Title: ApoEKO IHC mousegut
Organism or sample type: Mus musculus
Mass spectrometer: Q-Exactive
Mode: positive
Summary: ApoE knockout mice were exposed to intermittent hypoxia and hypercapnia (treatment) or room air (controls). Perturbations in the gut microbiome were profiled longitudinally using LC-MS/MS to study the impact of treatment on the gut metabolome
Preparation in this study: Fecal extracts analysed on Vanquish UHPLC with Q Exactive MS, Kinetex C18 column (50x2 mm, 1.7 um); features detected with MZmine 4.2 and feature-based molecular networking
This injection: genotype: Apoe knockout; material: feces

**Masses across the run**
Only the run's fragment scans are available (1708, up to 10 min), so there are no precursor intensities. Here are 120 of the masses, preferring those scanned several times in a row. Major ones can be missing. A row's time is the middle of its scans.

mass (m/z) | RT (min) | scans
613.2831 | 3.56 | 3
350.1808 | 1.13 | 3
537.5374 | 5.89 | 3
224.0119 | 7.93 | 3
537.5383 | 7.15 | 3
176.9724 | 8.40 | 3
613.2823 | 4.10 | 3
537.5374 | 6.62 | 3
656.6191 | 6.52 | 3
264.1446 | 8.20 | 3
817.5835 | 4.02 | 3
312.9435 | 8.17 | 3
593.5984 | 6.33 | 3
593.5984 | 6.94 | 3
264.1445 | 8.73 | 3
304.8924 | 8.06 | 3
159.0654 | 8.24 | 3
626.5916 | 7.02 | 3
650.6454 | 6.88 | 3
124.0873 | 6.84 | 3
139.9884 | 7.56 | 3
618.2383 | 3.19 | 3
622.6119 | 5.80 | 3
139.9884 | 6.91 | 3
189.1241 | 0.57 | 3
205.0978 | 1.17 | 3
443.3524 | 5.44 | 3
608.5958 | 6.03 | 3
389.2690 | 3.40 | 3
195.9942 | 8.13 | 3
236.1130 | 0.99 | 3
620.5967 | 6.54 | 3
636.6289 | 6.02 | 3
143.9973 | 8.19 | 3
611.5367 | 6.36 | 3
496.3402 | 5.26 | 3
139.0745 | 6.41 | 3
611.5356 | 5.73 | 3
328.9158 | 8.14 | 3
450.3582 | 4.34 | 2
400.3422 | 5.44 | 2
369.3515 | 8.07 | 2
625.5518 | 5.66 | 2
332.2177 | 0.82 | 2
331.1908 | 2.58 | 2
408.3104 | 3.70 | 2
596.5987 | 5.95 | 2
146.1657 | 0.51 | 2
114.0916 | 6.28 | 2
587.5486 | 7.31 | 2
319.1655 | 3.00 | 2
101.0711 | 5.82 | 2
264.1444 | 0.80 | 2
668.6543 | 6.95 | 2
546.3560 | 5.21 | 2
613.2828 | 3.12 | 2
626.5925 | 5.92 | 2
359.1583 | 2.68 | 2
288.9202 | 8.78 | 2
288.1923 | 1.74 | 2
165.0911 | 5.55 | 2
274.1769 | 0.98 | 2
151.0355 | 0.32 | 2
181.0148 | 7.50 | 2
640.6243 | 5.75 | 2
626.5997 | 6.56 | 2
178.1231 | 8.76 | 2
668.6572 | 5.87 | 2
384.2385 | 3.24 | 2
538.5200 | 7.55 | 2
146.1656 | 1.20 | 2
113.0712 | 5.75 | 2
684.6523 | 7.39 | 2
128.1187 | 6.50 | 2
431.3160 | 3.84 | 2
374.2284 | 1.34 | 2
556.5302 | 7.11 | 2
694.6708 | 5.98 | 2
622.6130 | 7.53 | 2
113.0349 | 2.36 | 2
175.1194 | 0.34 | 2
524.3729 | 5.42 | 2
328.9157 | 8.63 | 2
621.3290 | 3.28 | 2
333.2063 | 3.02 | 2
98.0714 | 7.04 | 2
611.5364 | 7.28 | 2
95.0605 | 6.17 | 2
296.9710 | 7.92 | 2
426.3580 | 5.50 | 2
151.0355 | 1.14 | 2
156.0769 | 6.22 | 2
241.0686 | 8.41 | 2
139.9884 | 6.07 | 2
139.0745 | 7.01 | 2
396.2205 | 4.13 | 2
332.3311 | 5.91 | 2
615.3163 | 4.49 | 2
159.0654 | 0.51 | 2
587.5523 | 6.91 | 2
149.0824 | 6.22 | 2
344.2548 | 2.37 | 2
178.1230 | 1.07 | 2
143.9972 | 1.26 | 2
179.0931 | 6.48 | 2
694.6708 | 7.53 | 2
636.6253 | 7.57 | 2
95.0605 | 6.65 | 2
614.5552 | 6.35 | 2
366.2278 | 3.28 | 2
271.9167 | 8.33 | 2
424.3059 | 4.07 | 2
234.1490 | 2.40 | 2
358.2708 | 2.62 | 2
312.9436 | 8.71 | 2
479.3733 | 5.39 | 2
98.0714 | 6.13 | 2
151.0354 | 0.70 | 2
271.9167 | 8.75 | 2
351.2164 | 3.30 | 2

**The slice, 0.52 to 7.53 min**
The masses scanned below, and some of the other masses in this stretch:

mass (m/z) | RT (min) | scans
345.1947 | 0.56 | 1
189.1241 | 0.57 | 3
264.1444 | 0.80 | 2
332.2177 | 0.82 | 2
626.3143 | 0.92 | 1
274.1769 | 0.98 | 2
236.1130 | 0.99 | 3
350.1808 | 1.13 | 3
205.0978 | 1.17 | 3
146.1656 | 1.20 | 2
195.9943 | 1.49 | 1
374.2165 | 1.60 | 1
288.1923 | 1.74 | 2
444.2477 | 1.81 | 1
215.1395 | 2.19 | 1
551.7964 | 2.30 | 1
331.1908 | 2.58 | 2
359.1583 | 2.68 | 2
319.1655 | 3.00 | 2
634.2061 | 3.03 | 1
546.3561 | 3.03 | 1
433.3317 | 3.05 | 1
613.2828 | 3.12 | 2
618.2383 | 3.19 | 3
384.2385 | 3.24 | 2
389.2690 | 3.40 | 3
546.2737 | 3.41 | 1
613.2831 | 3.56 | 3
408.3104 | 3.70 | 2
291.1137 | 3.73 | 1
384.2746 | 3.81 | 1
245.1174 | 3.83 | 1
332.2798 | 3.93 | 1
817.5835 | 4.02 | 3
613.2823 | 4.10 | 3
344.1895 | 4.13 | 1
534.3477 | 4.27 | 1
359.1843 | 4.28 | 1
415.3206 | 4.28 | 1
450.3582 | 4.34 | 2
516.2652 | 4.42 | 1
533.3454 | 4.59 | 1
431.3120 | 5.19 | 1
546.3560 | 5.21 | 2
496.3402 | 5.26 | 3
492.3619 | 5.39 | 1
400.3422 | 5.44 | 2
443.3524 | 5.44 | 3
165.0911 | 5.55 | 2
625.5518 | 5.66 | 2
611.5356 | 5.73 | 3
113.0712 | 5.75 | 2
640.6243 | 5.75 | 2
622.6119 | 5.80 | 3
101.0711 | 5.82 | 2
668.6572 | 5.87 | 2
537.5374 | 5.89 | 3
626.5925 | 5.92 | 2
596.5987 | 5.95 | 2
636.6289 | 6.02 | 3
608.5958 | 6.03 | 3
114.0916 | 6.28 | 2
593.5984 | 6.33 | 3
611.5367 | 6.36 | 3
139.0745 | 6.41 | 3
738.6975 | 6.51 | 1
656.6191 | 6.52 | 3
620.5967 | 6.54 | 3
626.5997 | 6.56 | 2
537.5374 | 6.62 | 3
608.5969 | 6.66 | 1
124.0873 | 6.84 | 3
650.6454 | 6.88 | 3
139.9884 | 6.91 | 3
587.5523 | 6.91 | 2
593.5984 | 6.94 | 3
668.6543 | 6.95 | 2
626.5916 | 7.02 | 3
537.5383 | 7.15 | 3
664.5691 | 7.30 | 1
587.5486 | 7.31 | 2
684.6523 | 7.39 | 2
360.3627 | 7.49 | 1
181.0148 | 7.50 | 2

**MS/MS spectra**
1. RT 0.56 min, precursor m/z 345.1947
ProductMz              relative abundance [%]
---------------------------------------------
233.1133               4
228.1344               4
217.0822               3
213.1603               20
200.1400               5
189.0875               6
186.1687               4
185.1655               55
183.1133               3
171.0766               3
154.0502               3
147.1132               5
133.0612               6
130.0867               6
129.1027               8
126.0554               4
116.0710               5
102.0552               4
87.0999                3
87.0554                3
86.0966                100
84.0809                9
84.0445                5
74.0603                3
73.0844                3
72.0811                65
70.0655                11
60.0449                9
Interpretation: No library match. No confident formula. Low-mass fragments fit 147.1132 C6H15N2O2+, 130.0867 C6H12NO2+, 129.1027 C6H13N2O+, 86.0966 C5H12N+, 84.0809 C5H10N+, 72.0811 C4H10N+, 70.0655 C4H8N+, 60.0449 C2H6NO+. Often a marker: 86.0966 (leucine or isoleucine immonium); isomers are possible.

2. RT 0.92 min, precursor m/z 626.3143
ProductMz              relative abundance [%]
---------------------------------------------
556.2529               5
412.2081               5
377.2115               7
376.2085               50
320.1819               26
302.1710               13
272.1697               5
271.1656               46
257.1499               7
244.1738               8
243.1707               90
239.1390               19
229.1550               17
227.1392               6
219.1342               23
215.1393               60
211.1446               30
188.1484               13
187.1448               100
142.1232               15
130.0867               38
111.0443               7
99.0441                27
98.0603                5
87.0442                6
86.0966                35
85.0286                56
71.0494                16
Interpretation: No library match. No confident formula. Low-mass fragments fit 142.1232 C8H16NO+, 130.0867 C6H12NO2+, 111.0443 C6H7O2+, 99.0441 C5H7O2+, 87.0442 C4H7O2+, 86.0966 C5H12N+, 85.0286 C4H5O2+, 71.0494 C4H7O+. Often a marker: 86.0966 (leucine or isoleucine immonium); isomers are possible.

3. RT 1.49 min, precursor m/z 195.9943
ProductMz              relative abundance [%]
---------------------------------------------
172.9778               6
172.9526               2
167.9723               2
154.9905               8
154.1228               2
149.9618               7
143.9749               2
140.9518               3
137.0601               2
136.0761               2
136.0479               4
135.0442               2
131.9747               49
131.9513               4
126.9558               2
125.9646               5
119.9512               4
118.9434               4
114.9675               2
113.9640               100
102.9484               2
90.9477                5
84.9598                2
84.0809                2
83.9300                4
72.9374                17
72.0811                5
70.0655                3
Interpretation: Reads as inorganic or metal-containing ion. Estimated probability 0.80.

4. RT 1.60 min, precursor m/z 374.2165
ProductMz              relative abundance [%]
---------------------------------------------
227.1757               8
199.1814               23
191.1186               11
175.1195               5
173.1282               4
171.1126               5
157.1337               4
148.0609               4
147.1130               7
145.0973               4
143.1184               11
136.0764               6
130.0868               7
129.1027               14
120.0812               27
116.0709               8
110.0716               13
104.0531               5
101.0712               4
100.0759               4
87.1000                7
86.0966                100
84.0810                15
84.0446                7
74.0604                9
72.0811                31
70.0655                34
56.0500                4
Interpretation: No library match. Candidate ion formulas, none certain: C18H32NO7+ 0.09. Low-mass fragments fit 147.1130 C6H15N2O2+, 143.1184 C7H15N2O+, 136.0764 C8H10NO+, 130.0868 C6H12NO2+, 129.1027 C6H13N2O+, 120.0812 C8H10N+, 116.0709 C5H10NO2+, 110.0716 C5H8N3+, 86.0966 C5H12N+, 84.0810 C5H10N+, 84.0446 C4H6NO+, 74.0604 C3H8NO+, 72.0811 C4H10N+, 70.0655 C4H8N+. Often a marker: 120.0812 (phenylalanine immonium), 86.0966 (leucine or isoleucine immonium), 70.0655 (proline immonium); isomers are possible.

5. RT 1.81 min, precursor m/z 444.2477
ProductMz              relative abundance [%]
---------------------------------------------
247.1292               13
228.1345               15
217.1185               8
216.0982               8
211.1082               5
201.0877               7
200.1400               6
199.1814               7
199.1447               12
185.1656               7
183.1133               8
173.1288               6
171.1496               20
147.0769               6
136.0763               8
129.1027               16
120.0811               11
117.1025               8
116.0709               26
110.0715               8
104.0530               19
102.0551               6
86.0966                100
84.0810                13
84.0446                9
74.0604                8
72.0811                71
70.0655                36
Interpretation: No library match. No confident formula. Low-mass fragments fit 173.1288 C8H17N2O2+, 171.1496 C9H19N2O+, 147.0769 C5H11N2O3+, 136.0763 C8H10NO+, 129.1027 C6H13N2O+, 120.0811 C8H10N+, 117.1025 C5H13N2O+, 116.0709 C5H10NO2+, 110.0715 C5H8N3+, 102.0551 C4H8NO2+, 86.0966 C5H12N+, 84.0810 C5H10N+, 84.0446 C4H6NO+, 74.0604 C3H8NO+, 72.0811 C4H10N+, 70.0655 C4H8N+. Often a marker: 86.0966 (leucine or isoleucine immonium), 70.0655 (proline immonium); isomers are possible.

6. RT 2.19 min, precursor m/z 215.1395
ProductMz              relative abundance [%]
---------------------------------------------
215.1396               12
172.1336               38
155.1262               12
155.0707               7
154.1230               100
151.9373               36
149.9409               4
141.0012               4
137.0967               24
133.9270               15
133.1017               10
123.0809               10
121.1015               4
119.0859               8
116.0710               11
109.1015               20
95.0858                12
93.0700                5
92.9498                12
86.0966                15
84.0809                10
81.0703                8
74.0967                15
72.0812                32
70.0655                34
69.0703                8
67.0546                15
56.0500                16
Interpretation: Best ion formula, uncertain: C10H19N2O3+. Estimated probability 0.66.
Fragment ions: 56.0500 C3H6N+; 67.0546 C5H7+; 69.0703 C5H9+; 70.0655 C4H8N+; 72.0812 C4H10N+; 74.0967 C4H12N+; 81.0703 C6H9+; 84.0809 C5H10N+; 86.0966 C5H12N+; 93.0700 C7H9+; 95.0858 C7H11+; 109.1015 C8H13+; 116.0710 C5H10NO2+ (C5H9NO lost); 119.0859 C9H11+; 123.0809 C8H11O+ (C2H8N2O2 lost); 137.0967 C9H13O+ (CH6N2O2 lost); 154.1230 C9H16NO+ (CH3NO2 lost); 155.0707 C8H11O3+ (C2H8N2 lost); 172.1336 C9H18NO2+ (HNCO lost); 215.1396 C10H19N2O3+ (precursor)
Possible structures for C10H18N2O3 [M+H]+ (probability): Dethiobiotin, CC1NC(=O)NC1CCCCCC(=O)O 11%; other 89%

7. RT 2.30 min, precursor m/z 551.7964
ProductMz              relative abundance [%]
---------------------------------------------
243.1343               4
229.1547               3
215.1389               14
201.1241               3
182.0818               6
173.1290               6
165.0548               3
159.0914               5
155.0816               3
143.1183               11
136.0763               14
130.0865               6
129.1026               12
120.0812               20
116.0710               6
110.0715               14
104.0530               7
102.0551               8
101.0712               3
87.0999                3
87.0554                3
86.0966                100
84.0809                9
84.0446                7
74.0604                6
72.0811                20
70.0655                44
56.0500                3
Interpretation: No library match. No confident formula. Low-mass fragments fit 173.1290 C8H17N2O2+, 143.1183 C7H15N2O+, 136.0763 C8H10NO+, 130.0865 C6H12NO2+, 129.1026 C6H13N2O+, 120.0812 C8H10N+, 116.0710 C5H10NO2+, 110.0715 C5H8N3+, 102.0551 C4H8NO2+, 86.0966 C5H12N+, 84.0809 C5H10N+, 84.0446 C4H6NO+, 74.0604 C3H8NO+, 72.0811 C4H10N+, 70.0655 C4H8N+. Often a marker: 120.0812 (phenylalanine immonium), 86.0966 (leucine or isoleucine immonium), 70.0655 (proline immonium); isomers are possible.

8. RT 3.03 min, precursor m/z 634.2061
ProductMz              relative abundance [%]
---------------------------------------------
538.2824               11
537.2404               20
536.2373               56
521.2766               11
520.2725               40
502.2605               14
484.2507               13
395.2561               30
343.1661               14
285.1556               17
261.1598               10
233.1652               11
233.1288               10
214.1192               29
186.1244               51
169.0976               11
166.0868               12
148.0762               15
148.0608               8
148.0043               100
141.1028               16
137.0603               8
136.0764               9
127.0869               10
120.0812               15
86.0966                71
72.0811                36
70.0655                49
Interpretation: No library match. No confident formula. Low-mass fragments fit 169.0976 C8H13N2O2+, 166.0868 C9H12NO2+, 148.0608 C5H10NO4+, 141.1028 C7H13N2O+, 137.0603 C8H9O2+, 136.0764 C8H10NO+, 127.0869 C6H11N2O+, 120.0812 C8H10N+, 86.0966 C5H12N+, 72.0811 C4H10N+, 70.0655 C4H8N+. Often a marker: 120.0812 (phenylalanine immonium), 86.0966 (leucine or isoleucine immonium), 70.0655 (proline immonium); isomers are possible.

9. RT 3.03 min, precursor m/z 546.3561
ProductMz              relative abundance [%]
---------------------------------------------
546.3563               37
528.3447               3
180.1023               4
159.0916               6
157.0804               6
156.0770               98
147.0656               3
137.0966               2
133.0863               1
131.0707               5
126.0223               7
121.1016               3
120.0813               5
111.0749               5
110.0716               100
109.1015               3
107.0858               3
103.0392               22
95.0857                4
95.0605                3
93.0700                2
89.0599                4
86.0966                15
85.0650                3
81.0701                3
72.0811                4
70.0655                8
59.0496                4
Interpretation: Tentatively CC(CCC(=O)O)C1CCC2C3C(O)CC4CC(NC(Cc5cnc[nH]5)C(=O)O)CCC4(C)C3CC(O)C12C (C30H47N3O6, [M+H]+). Estimated probability 0.56. Likely class: Carboxylic acids and derivatives.
Fragment ions: 59.0496 C3H7O+; 70.0655 C4H8N+; 72.0811 C4H10N+; 86.0966 C5H12N+; 103.0392 C4H7O3+; 110.0716 C5H8N3+; 120.0813 C8H10N+; 131.0707 C6H11O3+; 156.0770 C6H10N3O2+; 159.0916 C10H11N2+; 180.1023 C10H14NO2+; 546.3563 C30H48N3O6+ (precursor)
Possible structures for C30H47N3O6 [M+H]+ (probability): CC(CCC(=O)O)C1CCC2C3C(O)CC4CC(NC(Cc5cnc[nH]5)C(=O)O)CCC4(C)C3CC(O)C12C 56%; other 44%

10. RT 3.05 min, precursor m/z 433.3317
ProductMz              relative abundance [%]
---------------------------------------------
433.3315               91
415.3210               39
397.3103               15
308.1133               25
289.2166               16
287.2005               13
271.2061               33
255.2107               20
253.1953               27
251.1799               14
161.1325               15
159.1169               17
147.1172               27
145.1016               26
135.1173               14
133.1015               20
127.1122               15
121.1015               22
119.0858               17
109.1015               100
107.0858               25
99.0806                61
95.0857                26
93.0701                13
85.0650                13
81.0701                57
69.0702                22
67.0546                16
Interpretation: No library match. No confident formula. Neutral losses: H2O to 415.3210, 2 H2O to 397.3103. Low-mass fragments fit 161.1325 C12H17+, 159.1169 C12H15+, 147.1172 C11H15+, 145.1016 C11H13+, 135.1173 C10H15+, 133.1015 C10H13+, 127.1122 C8H15O+, 121.1015 C9H13+, 119.0858 C9H11+, 109.1015 C8H13+, 107.0858 C8H11+, 99.0806 C6H11O+, 95.0857 C7H11+, 93.0701 C7H9+, 85.0650 C5H9O+, 81.0701 C6H9+, 69.0702 C5H9+, 67.0546 C5H7+.

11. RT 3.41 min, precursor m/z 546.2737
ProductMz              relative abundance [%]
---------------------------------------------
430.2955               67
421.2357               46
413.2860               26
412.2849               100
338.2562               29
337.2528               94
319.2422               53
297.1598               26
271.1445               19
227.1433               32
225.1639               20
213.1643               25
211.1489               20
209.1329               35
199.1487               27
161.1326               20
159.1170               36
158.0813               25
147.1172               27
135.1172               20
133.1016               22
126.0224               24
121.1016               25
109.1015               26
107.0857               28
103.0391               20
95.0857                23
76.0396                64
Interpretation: Ion formula C26H44NO9S+; adduct and structure open. Estimated probability 0.99.
Fragment ions: 76.0396 C2H6NO2+; 95.0857 C7H11+; 103.0391 C4H7O3+; 107.0857 C8H11+; 109.1015 C8H13+; 121.1016 C9H13+; 126.0224 C2H8NO3S+; 133.1016 C10H13+; 135.1172 C10H15+; 147.1172 C11H15+; 158.0813 C7H12NO3+; 159.1170 C12H15+; 161.1326 C12H17+; 199.1487 C15H19+; 209.1329 C16H17+; 211.1489 C16H19+; 213.1643 C16H21+; 225.1639 C17H21+; 227.1433 C16H19O+; 319.2422 C24H31+; 337.2528 C24H33O+

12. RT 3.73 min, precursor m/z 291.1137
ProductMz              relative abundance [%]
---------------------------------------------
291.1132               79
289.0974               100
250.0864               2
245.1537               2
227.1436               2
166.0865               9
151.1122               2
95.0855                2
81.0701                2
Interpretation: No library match. Candidate ion formulas, none certain: C18H15N2O2+ 0.27.

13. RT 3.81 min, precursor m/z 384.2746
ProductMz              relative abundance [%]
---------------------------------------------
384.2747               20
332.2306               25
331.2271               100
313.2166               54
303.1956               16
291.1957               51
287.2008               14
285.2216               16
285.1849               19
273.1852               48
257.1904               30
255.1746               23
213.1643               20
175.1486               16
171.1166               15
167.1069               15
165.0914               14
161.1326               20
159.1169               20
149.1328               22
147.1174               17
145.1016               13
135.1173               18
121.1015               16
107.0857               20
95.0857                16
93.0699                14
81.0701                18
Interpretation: C21H38NO5+; most likely C21H34O5 as [M+NH4]+. No structure assigned. Estimated probability 0.82. Likely class: Steroids and steroid derivatives.
Fragment ions: 81.0701 C6H9+; 93.0699 C7H9+; 95.0857 C7H11+; 107.0857 C8H11+; 121.1015 C9H13+; 135.1173 C10H15+; 145.1016 C11H13+; 147.1174 C11H15+; 149.1328 C11H17+; 159.1169 C12H15+; 161.1326 C12H17+; 165.0914 C10H13O2+; 167.1069 C10H15O2+; 171.1166 C13H15+; 175.1486 C13H19+; 255.1746 C18H23O+; 257.1904 C18H25O+; 273.1852 C18H25O2+; 285.1849 C19H25O2+; 285.2216 C20H29O+; 287.2008 C19H27O2+; 291.1957 C18H27O3+; 303.1956 C19H27O3+; 313.2166 C21H29O2+; 331.2271 C21H31O3+ (2 H2O + NH3 lost); 384.2747 C21H38NO5+ (precursor)
Possible structures for C21H34O5 [M+NH4]+ (probability): CC12CCC(O)CC1CCC1C2C(O)CC2(C)C1CCC2(O)C(=O)CO 12%; other 88%

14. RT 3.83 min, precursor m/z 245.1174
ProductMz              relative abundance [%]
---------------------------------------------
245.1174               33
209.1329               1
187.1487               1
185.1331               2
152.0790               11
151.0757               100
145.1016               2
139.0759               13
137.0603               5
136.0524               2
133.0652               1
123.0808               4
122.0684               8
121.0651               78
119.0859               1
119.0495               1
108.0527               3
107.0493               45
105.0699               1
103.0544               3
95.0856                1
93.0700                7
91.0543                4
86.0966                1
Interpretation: Likely Batatasin IV, COc1cc(O)cc(CCc2ccccc2O)c1 or a close isomer (C15H16O3, [M+H]+). Estimated probability 0.85. Likely class: Stilbenes.
Fragment ions: 93.0700 C7H9+; 107.0493 C7H7O+; 121.0651 C8H9O+; 137.0603 C8H9O2+; 139.0759 C8H11O2+; 151.0757 C9H11O2+ (C6H6O lost); 245.1174 C15H17O3+ (precursor)
Possible structures for C15H16O3 [M+H]+ (probability): Batatasin IV, COc1cc(O)cc(CCc2ccccc2O)c1 42%; COc1cc(O)cc(CCc2ccc(O)cc2)c1 23%; batatasin III, COc1cc(O)cc(CCc2cccc(O)c2)c1 9%; other 26%

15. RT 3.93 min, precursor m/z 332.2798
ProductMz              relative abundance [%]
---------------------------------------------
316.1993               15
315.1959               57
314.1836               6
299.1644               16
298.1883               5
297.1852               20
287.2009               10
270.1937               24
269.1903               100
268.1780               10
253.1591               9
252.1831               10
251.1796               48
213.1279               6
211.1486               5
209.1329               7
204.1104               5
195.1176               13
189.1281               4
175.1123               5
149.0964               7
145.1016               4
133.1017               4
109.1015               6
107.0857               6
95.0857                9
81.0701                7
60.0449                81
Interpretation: Best ion formula, uncertain: C18H38NO4+. Another ion of the same compound would help confirm this. Much of the strong signal is not assigned to this ion.

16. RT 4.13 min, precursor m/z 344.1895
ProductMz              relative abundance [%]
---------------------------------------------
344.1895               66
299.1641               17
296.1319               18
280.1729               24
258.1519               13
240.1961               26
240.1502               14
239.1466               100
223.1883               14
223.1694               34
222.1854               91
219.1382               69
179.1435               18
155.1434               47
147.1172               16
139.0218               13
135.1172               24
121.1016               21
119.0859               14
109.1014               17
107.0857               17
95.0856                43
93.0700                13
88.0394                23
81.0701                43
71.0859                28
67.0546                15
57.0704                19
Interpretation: C17H30NO4S+; most likely C17H29NO4S as [M+H]+. No structure assigned. A better scan would help confirm this. Estimated probability 0.73.
Fragment ions: 57.0704 C4H9+; 67.0546 C5H7+; 71.0859 C5H11+; 81.0701 C6H9+; 88.0394 C3H6NO2+; 93.0700 C7H9+; 95.0856 C7H11+; 107.0857 C8H11+; 109.1014 C8H13+; 119.0859 C9H11+; 121.1016 C9H13+; 135.1172 C10H15+; 139.0218 C7H7OS+; 147.1172 C11H15+; 155.1434 C10H19O+; 179.1435 C12H19O+; 219.1382 C14H19O2+; 222.1854 C14H24NO+; 223.1694 C14H23O2+; 239.1466 C14H23OS+; 240.1961 C14H26NO2+; 258.1519 C13H24NO2S+ (C4H6O2 lost); 280.1729 C16H26NOS+ (CH2O2 + H2O lost); 296.1319 C15H22NO3S+; 344.1895 C17H30NO4S+ (precursor)

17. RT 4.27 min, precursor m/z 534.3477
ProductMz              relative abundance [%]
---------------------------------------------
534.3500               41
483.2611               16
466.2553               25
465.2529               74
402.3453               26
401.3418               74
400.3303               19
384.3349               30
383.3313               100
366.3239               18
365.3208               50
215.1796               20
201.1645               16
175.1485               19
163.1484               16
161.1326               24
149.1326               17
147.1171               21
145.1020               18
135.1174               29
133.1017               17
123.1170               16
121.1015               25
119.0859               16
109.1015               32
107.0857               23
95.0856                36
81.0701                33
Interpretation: Best ion formula, uncertain: C27H52NO7S+. A better scan would help confirm this. Estimated probability 0.77.
Fragment ions: 81.0701 C6H9+; 95.0856 C7H11+; 107.0857 C8H11+; 109.1015 C8H13+; 119.0859 C9H11+; 121.1015 C9H13+; 123.1170 C9H15+; 133.1017 C10H13+; 135.1174 C10H15+; 145.1020 C11H13+; 147.1171 C11H15+; 149.1326 C11H17+; 161.1326 C12H17+; 163.1484 C12H19+; 175.1485 C13H19+; 201.1645 C15H21+; 215.1796 C16H23+; 534.3500 C27H52NO7S+ (precursor)

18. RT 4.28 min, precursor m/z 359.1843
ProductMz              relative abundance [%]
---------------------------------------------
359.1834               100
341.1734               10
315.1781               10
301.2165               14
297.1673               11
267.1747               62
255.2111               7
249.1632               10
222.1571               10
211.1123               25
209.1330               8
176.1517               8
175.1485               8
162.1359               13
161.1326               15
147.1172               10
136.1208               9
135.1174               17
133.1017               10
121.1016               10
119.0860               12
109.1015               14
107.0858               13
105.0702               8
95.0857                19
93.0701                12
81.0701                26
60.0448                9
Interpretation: C19H28NaO5+; most likely C19H28O5 as [M+Na]+. No structure assigned. Estimated probability 0.83.
Fragment ions: 81.0701 C6H9+; 93.0701 C7H9+; 95.0857 C7H11+; 105.0702 C8H9+; 107.0858 C8H11+; 109.1015 C8H13+; 119.0860 C9H11+; 121.1016 C9H13+; 133.1017 C10H13+; 135.1174 C10H15+; 147.1172 C11H15+; 161.1326 C12H17+; 175.1485 C13H19+; 209.1330 C16H17+; 267.1747 C19H23O+; 341.1734 C19H26NaO4+ (H2O lost); 359.1834 C19H28NaO5+ (precursor)

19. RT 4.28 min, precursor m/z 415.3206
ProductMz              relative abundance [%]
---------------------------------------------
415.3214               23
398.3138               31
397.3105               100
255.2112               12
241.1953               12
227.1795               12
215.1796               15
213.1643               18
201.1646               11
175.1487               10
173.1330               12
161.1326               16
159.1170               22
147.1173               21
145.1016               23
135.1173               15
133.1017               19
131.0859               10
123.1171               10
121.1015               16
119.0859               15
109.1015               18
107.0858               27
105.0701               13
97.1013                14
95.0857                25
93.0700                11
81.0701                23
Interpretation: C27H43O3+; most likely C27H46O5 as [M+H-2H2O]+. No structure assigned. Estimated probability 0.71. Likely class: Steroids and steroid derivatives.
Fragment ions: 81.0701 C6H9+; 93.0700 C7H9+; 95.0857 C7H11+; 97.1013 C7H13+; 105.0701 C8H9+; 107.0858 C8H11+; 109.1015 C8H13+; 119.0859 C9H11+; 121.1015 C9H13+; 123.1171 C9H15+; 131.0859 C10H11+; 133.1017 C10H13+; 135.1173 C10H15+; 145.1016 C11H13+; 147.1173 C11H15+; 159.1170 C12H15+; 161.1326 C12H17+; 173.1330 C13H17+; 175.1487 C13H19+; 201.1646 C15H21+; 213.1643 C16H21+; 215.1796 C16H23+; 227.1795 C17H23+; 241.1953 C18H25+; 255.2112 C19H27+; 397.3105 C27H41O2+ (H2O lost); 415.3214 C27H43O3+ (precursor)
Possible structures for C27H46O5 [M+H-2H2O]+ (probability): trihydroxycholestanoic acid, CC(CCCC(C)C1CCC2C3C(O)CC4CC(O)CCC4(C)C3CC(O)C12C)C(=O)O 14%; other 86%

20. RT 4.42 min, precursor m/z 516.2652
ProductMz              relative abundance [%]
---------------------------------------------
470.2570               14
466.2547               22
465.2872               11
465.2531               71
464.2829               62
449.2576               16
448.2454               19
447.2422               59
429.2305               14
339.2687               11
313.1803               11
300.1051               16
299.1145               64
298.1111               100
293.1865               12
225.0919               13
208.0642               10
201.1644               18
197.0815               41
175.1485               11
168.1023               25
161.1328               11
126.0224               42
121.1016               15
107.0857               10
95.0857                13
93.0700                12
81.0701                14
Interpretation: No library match. No confident formula. Low-mass fragments fit 161.1328 C12H17+, 121.1016 C9H13+, 107.0857 C8H11+, 95.0857 C7H11+, 93.0700 C7H9+, 81.0701 C6H9+.

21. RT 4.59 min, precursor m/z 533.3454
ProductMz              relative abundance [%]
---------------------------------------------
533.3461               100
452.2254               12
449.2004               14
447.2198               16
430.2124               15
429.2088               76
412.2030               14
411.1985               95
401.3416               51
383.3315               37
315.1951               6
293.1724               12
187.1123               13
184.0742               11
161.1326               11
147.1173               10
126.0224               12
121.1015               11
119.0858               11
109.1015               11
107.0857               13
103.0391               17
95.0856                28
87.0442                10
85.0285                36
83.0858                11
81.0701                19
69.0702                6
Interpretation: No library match. No confident formula. Low-mass fragments fit 161.1326 C12H17+, 147.1173 C11H15+, 121.1015 C9H13+, 119.0858 C9H11+, 109.1015 C8H13+, 107.0857 C8H11+, 103.0391 C4H7O3+, 95.0856 C7H11+, 87.0442 C4H7O2+, 85.0285 C4H5O2+, 83.0858 C6H11+, 81.0701 C6H9+, 69.0702 C5H9+.

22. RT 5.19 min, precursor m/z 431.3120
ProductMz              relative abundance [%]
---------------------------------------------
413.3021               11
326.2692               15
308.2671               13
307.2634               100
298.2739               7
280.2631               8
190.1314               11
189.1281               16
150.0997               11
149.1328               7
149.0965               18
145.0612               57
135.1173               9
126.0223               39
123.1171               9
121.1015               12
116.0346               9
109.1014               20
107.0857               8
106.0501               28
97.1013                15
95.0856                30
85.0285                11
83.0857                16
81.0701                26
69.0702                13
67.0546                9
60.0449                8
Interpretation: C22H43N2O6+; most likely C22H42N2O6 as [M+H]+. No structure assigned. Estimated probability 0.99.
Fragment ions: 60.0449 C2H6NO+; 67.0546 C5H7+; 69.0702 C5H9+; 81.0701 C6H9+; 83.0857 C6H11+; 85.0285 C4H5O2+; 95.0856 C7H11+; 97.1013 C7H13+; 106.0501 C3H8NO3+; 107.0857 C8H11+; 109.1014 C8H13+; 116.0346 C4H6NO3+; 121.1015 C9H13+; 123.1171 C9H15+; 135.1173 C10H15+; 145.0612 C5H9N2O3+; 149.0965 C10H13O+; 149.1328 C11H17+; 189.1281 C13H17O+; 298.2739 C18H36NO2+; 307.2634 C20H35O2+; 326.2692 C19H36NO3+; 413.3021 C22H41N2O5+ (H2O lost)
Possible structures for C22H42N2O6 [M+H]+ (probability): N-3-hydroxy-13-methyl-hexadecanoyl glycyl-serine, CC(C)CCCCCCCCCCCC(O)CC(=O)NCC(=O)NC(CO)C(=O)O 21%; CCCCCCCCCCCCCCC(O)CC(=O)NCC(=O)NC(CO)C(=O)O (in silico) 3%; other 76%

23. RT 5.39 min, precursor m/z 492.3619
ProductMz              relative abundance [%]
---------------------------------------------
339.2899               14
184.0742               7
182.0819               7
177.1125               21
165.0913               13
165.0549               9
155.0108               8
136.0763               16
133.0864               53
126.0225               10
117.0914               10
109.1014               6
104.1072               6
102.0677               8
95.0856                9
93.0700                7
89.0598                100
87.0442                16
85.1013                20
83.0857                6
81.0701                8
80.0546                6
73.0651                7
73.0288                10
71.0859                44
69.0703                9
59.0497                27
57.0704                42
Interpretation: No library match. No confident formula. Low-mass fragments fit 136.0763 C8H10NO+, 133.0864 C6H13O3+, 117.0914 C6H13O2+, 109.1014 C8H13+, 104.1072 C5H14NO+, 95.0856 C7H11+, 93.0700 C7H9+, 89.0598 C4H9O2+, 87.0442 C4H7O2+, 85.1013 C6H13+, 83.0857 C6H11+, 81.0701 C6H9+, 73.0651 C4H9O+, 73.0288 C3H5O2+, 71.0859 C5H11+, 69.0703 C5H9+, 59.0497 C3H7O+, 57.0704 C4H9+. Often a marker: 136.0763 (tyrosine immonium), 133.0864 (polyethylene glycol unit), 89.0598 (polyethylene glycol unit); isomers are possible.

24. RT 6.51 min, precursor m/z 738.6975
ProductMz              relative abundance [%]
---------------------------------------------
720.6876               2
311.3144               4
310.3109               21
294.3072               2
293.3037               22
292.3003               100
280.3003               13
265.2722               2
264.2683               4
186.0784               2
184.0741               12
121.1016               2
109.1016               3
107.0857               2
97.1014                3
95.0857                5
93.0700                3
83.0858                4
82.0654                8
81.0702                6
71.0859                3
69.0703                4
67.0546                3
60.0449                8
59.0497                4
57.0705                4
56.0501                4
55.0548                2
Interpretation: A weak lead: Cer 46:1;O4, C46H91NO5, [M+H]+. Estimated probability 0.60.
Fragment ions: 57.0705 C4H9+; 59.0497 C3H7O+; 60.0449 C2H6NO+; 69.0703 C5H9+; 81.0702 C6H9+; 82.0654 C5H8N+; 83.0858 C6H11+; 95.0857 C7H11+; 264.2683 C18H34N+; 280.3003 C19H38N+; 292.3003 C20H38N+; 310.3109 C20H40NO+

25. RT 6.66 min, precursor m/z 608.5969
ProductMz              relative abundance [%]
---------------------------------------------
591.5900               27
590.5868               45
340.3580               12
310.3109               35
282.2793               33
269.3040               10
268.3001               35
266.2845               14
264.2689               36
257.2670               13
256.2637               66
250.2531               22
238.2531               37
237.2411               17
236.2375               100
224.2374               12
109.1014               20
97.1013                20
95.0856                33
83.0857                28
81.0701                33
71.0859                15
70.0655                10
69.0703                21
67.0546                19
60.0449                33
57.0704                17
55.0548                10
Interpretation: [M+H]+ of Cer 39:1;O2, C39H77NO3 (rule-based lipid annotation).
Fragment ions: 55.0548 C4H7+; 57.0704 C4H9+; 60.0449 C2H6NO+; 67.0546 C5H7+; 69.0703 C5H9+; 70.0655 C4H8N+; 71.0859 C5H11+; 81.0701 C6H9+; 83.0857 C6H11+; 95.0856 C7H11+; 97.1013 C7H13+; 109.1014 C8H13+; 224.2374 C15H30N+; 236.2375 C16H30N+; 238.2531 C16H32N+; 250.2531 C17H32N+; 256.2637 C16H34NO+; 264.2689 C18H34N+; 266.2845 C18H36N+; 268.3001 C18H38N+; 282.2793 C18H36NO+; 310.3109 C20H40NO+; 340.3580 C22H46NO+; 590.5868 C39H76NO2+ (H2O lost)

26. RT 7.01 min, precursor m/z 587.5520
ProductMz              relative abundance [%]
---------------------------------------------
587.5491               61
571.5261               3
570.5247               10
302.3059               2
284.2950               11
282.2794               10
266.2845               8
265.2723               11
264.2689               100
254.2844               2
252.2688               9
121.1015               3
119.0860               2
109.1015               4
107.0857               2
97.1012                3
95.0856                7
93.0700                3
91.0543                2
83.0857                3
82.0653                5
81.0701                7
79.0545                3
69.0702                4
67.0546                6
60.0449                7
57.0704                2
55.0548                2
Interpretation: The ion is best explained as C38H71N2O2+.
Fragment ions: 60.0449 C2H6NO+; 67.0546 C5H7+; 81.0701 C6H9+; 82.0653 C5H8N+; 95.0856 C7H11+; 252.2688 C17H34N+; 264.2689 C18H34N+; 266.2845 C18H36N+; 282.2794 C18H36NO+; 284.2950 C18H38NO+; 570.5247 C38H68NO2+ (NH3 lost); 587.5491 C38H71N2O2+ (precursor)

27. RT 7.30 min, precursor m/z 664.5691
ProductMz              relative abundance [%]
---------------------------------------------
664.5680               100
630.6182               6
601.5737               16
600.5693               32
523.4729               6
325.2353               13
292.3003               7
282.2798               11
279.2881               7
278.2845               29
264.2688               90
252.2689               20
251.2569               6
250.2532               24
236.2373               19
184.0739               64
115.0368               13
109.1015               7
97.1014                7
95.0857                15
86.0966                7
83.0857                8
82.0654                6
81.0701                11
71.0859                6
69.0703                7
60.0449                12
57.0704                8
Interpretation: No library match. No confident formula. Low-mass fragments fit 109.1015 C8H13+, 97.1014 C7H13+, 95.0857 C7H11+, 86.0966 C5H12N+, 83.0857 C6H11+, 82.0654 C5H8N+, 81.0701 C6H9+, 71.0859 C5H11+, 69.0703 C5H9+, 60.0449 C2H6NO+, 57.0704 C4H9+.

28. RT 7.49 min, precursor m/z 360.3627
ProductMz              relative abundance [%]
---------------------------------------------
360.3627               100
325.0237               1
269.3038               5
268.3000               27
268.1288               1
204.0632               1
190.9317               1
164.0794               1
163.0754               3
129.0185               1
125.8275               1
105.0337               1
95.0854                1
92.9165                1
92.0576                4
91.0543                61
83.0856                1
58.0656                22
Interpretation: [M]+ of C25H46N; a weak lead is Cetalkonium, CCCCCCCCCCCCCCCC[N+](C)(C)Cc1ccccc1 or something close to it. Estimated probability 0.55.
Fragment ions: 58.0656 C3H8N+; 91.0543 C7H7+; 268.3000 C18H38N+ (C7H8 lost); 360.3627 C25H46N+ (precursor)

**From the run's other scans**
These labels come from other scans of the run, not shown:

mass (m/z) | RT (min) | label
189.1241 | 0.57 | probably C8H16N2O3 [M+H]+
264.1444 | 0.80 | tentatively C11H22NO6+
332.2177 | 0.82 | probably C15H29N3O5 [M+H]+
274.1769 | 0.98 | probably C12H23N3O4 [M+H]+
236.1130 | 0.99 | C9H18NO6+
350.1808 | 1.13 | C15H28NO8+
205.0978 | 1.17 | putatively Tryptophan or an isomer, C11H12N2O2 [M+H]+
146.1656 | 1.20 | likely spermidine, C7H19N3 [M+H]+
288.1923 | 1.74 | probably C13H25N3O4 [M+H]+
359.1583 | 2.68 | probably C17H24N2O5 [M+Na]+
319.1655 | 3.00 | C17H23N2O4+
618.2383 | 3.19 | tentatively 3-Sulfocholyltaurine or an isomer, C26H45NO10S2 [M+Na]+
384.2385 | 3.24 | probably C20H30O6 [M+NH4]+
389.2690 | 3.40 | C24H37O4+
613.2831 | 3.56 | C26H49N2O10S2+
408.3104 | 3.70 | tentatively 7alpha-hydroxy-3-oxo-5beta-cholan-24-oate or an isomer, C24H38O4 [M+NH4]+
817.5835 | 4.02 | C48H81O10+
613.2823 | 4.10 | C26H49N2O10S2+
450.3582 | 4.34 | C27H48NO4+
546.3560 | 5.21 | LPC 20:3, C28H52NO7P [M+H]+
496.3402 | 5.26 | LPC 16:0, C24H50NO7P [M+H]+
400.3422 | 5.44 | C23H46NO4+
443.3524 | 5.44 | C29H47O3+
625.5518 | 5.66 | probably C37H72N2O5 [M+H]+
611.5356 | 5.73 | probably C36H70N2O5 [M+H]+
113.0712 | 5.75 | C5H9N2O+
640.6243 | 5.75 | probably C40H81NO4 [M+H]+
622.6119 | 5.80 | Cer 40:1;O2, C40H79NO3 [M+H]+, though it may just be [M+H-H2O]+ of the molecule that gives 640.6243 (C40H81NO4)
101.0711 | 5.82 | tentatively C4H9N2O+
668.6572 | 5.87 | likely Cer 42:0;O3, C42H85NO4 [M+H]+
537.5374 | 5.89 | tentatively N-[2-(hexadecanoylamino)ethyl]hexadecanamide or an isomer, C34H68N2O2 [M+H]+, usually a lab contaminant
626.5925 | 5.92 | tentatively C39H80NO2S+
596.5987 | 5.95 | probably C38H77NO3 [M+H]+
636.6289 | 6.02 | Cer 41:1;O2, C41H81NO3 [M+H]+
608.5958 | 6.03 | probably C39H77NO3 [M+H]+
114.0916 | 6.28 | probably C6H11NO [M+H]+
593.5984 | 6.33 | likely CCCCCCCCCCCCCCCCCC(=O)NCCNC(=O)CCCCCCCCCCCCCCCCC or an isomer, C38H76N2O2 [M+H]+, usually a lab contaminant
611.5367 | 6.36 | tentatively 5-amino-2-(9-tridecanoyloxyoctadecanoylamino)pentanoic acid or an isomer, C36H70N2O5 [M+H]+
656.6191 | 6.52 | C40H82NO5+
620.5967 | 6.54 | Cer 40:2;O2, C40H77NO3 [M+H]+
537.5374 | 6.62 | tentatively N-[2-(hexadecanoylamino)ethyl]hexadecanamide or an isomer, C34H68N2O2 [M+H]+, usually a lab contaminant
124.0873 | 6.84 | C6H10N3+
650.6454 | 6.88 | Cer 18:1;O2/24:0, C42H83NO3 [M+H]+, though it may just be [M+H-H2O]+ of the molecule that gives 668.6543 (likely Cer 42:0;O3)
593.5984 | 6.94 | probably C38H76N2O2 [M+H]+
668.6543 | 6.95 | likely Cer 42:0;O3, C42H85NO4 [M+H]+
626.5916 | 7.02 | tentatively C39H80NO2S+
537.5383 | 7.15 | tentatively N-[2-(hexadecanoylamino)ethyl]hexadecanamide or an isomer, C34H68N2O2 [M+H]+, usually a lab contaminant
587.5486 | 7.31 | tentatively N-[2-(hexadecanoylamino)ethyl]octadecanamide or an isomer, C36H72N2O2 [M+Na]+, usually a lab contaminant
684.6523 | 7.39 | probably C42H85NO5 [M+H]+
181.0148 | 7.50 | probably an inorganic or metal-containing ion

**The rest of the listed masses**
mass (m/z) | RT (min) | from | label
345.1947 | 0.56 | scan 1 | unknown
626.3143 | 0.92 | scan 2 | unknown
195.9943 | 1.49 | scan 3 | probably an inorganic or metal-containing ion
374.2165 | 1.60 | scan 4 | unknown
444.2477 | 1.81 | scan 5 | unknown
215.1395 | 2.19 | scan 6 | tentatively C10H19N2O3+
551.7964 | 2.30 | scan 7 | unknown
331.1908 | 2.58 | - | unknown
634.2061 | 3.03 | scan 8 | unknown
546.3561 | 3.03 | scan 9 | tentatively CC(CCC(=O)O)C1CCC2C3C(O)CC4CC(NC(Cc5cnc[nH]5)C(=O)O)CCC4(C)C3CC(O)C12C, C30H47N3O6 [M+H]+
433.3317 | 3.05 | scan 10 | unknown
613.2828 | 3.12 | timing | probably [M+NH4]+ of the molecule that gives 618.2383 (tentatively 3-Sulfocholyltaurine or an isomer)
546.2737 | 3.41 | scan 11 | C26H44NO9S+
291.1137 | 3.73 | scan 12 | unknown
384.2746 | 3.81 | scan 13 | probably C21H34O5 [M+NH4]+
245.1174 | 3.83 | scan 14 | likely Batatasin IV or an isomer, C15H16O3 [M+H]+
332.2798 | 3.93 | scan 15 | tentatively C18H38NO4+ (the spectrum may be mixed)
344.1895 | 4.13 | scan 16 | probably C17H29NO4S [M+H]+
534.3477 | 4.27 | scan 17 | tentatively C27H52NO7S+
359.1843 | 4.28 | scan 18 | probably C19H28O5 [M+Na]+
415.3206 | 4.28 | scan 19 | probably C27H46O5 [M+H-2H2O]+
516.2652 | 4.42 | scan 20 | unknown
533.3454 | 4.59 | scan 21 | unknown
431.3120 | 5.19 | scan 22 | probably C22H42N2O6 [M+H]+
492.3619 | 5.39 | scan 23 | unknown
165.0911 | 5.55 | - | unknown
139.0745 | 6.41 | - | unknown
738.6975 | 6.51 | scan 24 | tentatively Cer 46:1;O4, C46H91NO5 [M+H]+
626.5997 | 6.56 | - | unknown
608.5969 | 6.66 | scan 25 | Cer 39:1;O2, C39H77NO3 [M+H]+
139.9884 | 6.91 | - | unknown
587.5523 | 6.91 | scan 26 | C38H71N2O2+
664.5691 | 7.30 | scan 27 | unknown
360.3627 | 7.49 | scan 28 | tentatively Cetalkonium or an isomer, C25H46N [M]+, usually a lab contaminant

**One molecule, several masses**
- At 3.19 min, 2 masses probably come from one molecule, tentatively 3-Sulfocholyltaurine or an isomer (C26H45NO10S2): 618.2383 [M+Na]+ and 613.2828 [M+NH4]+.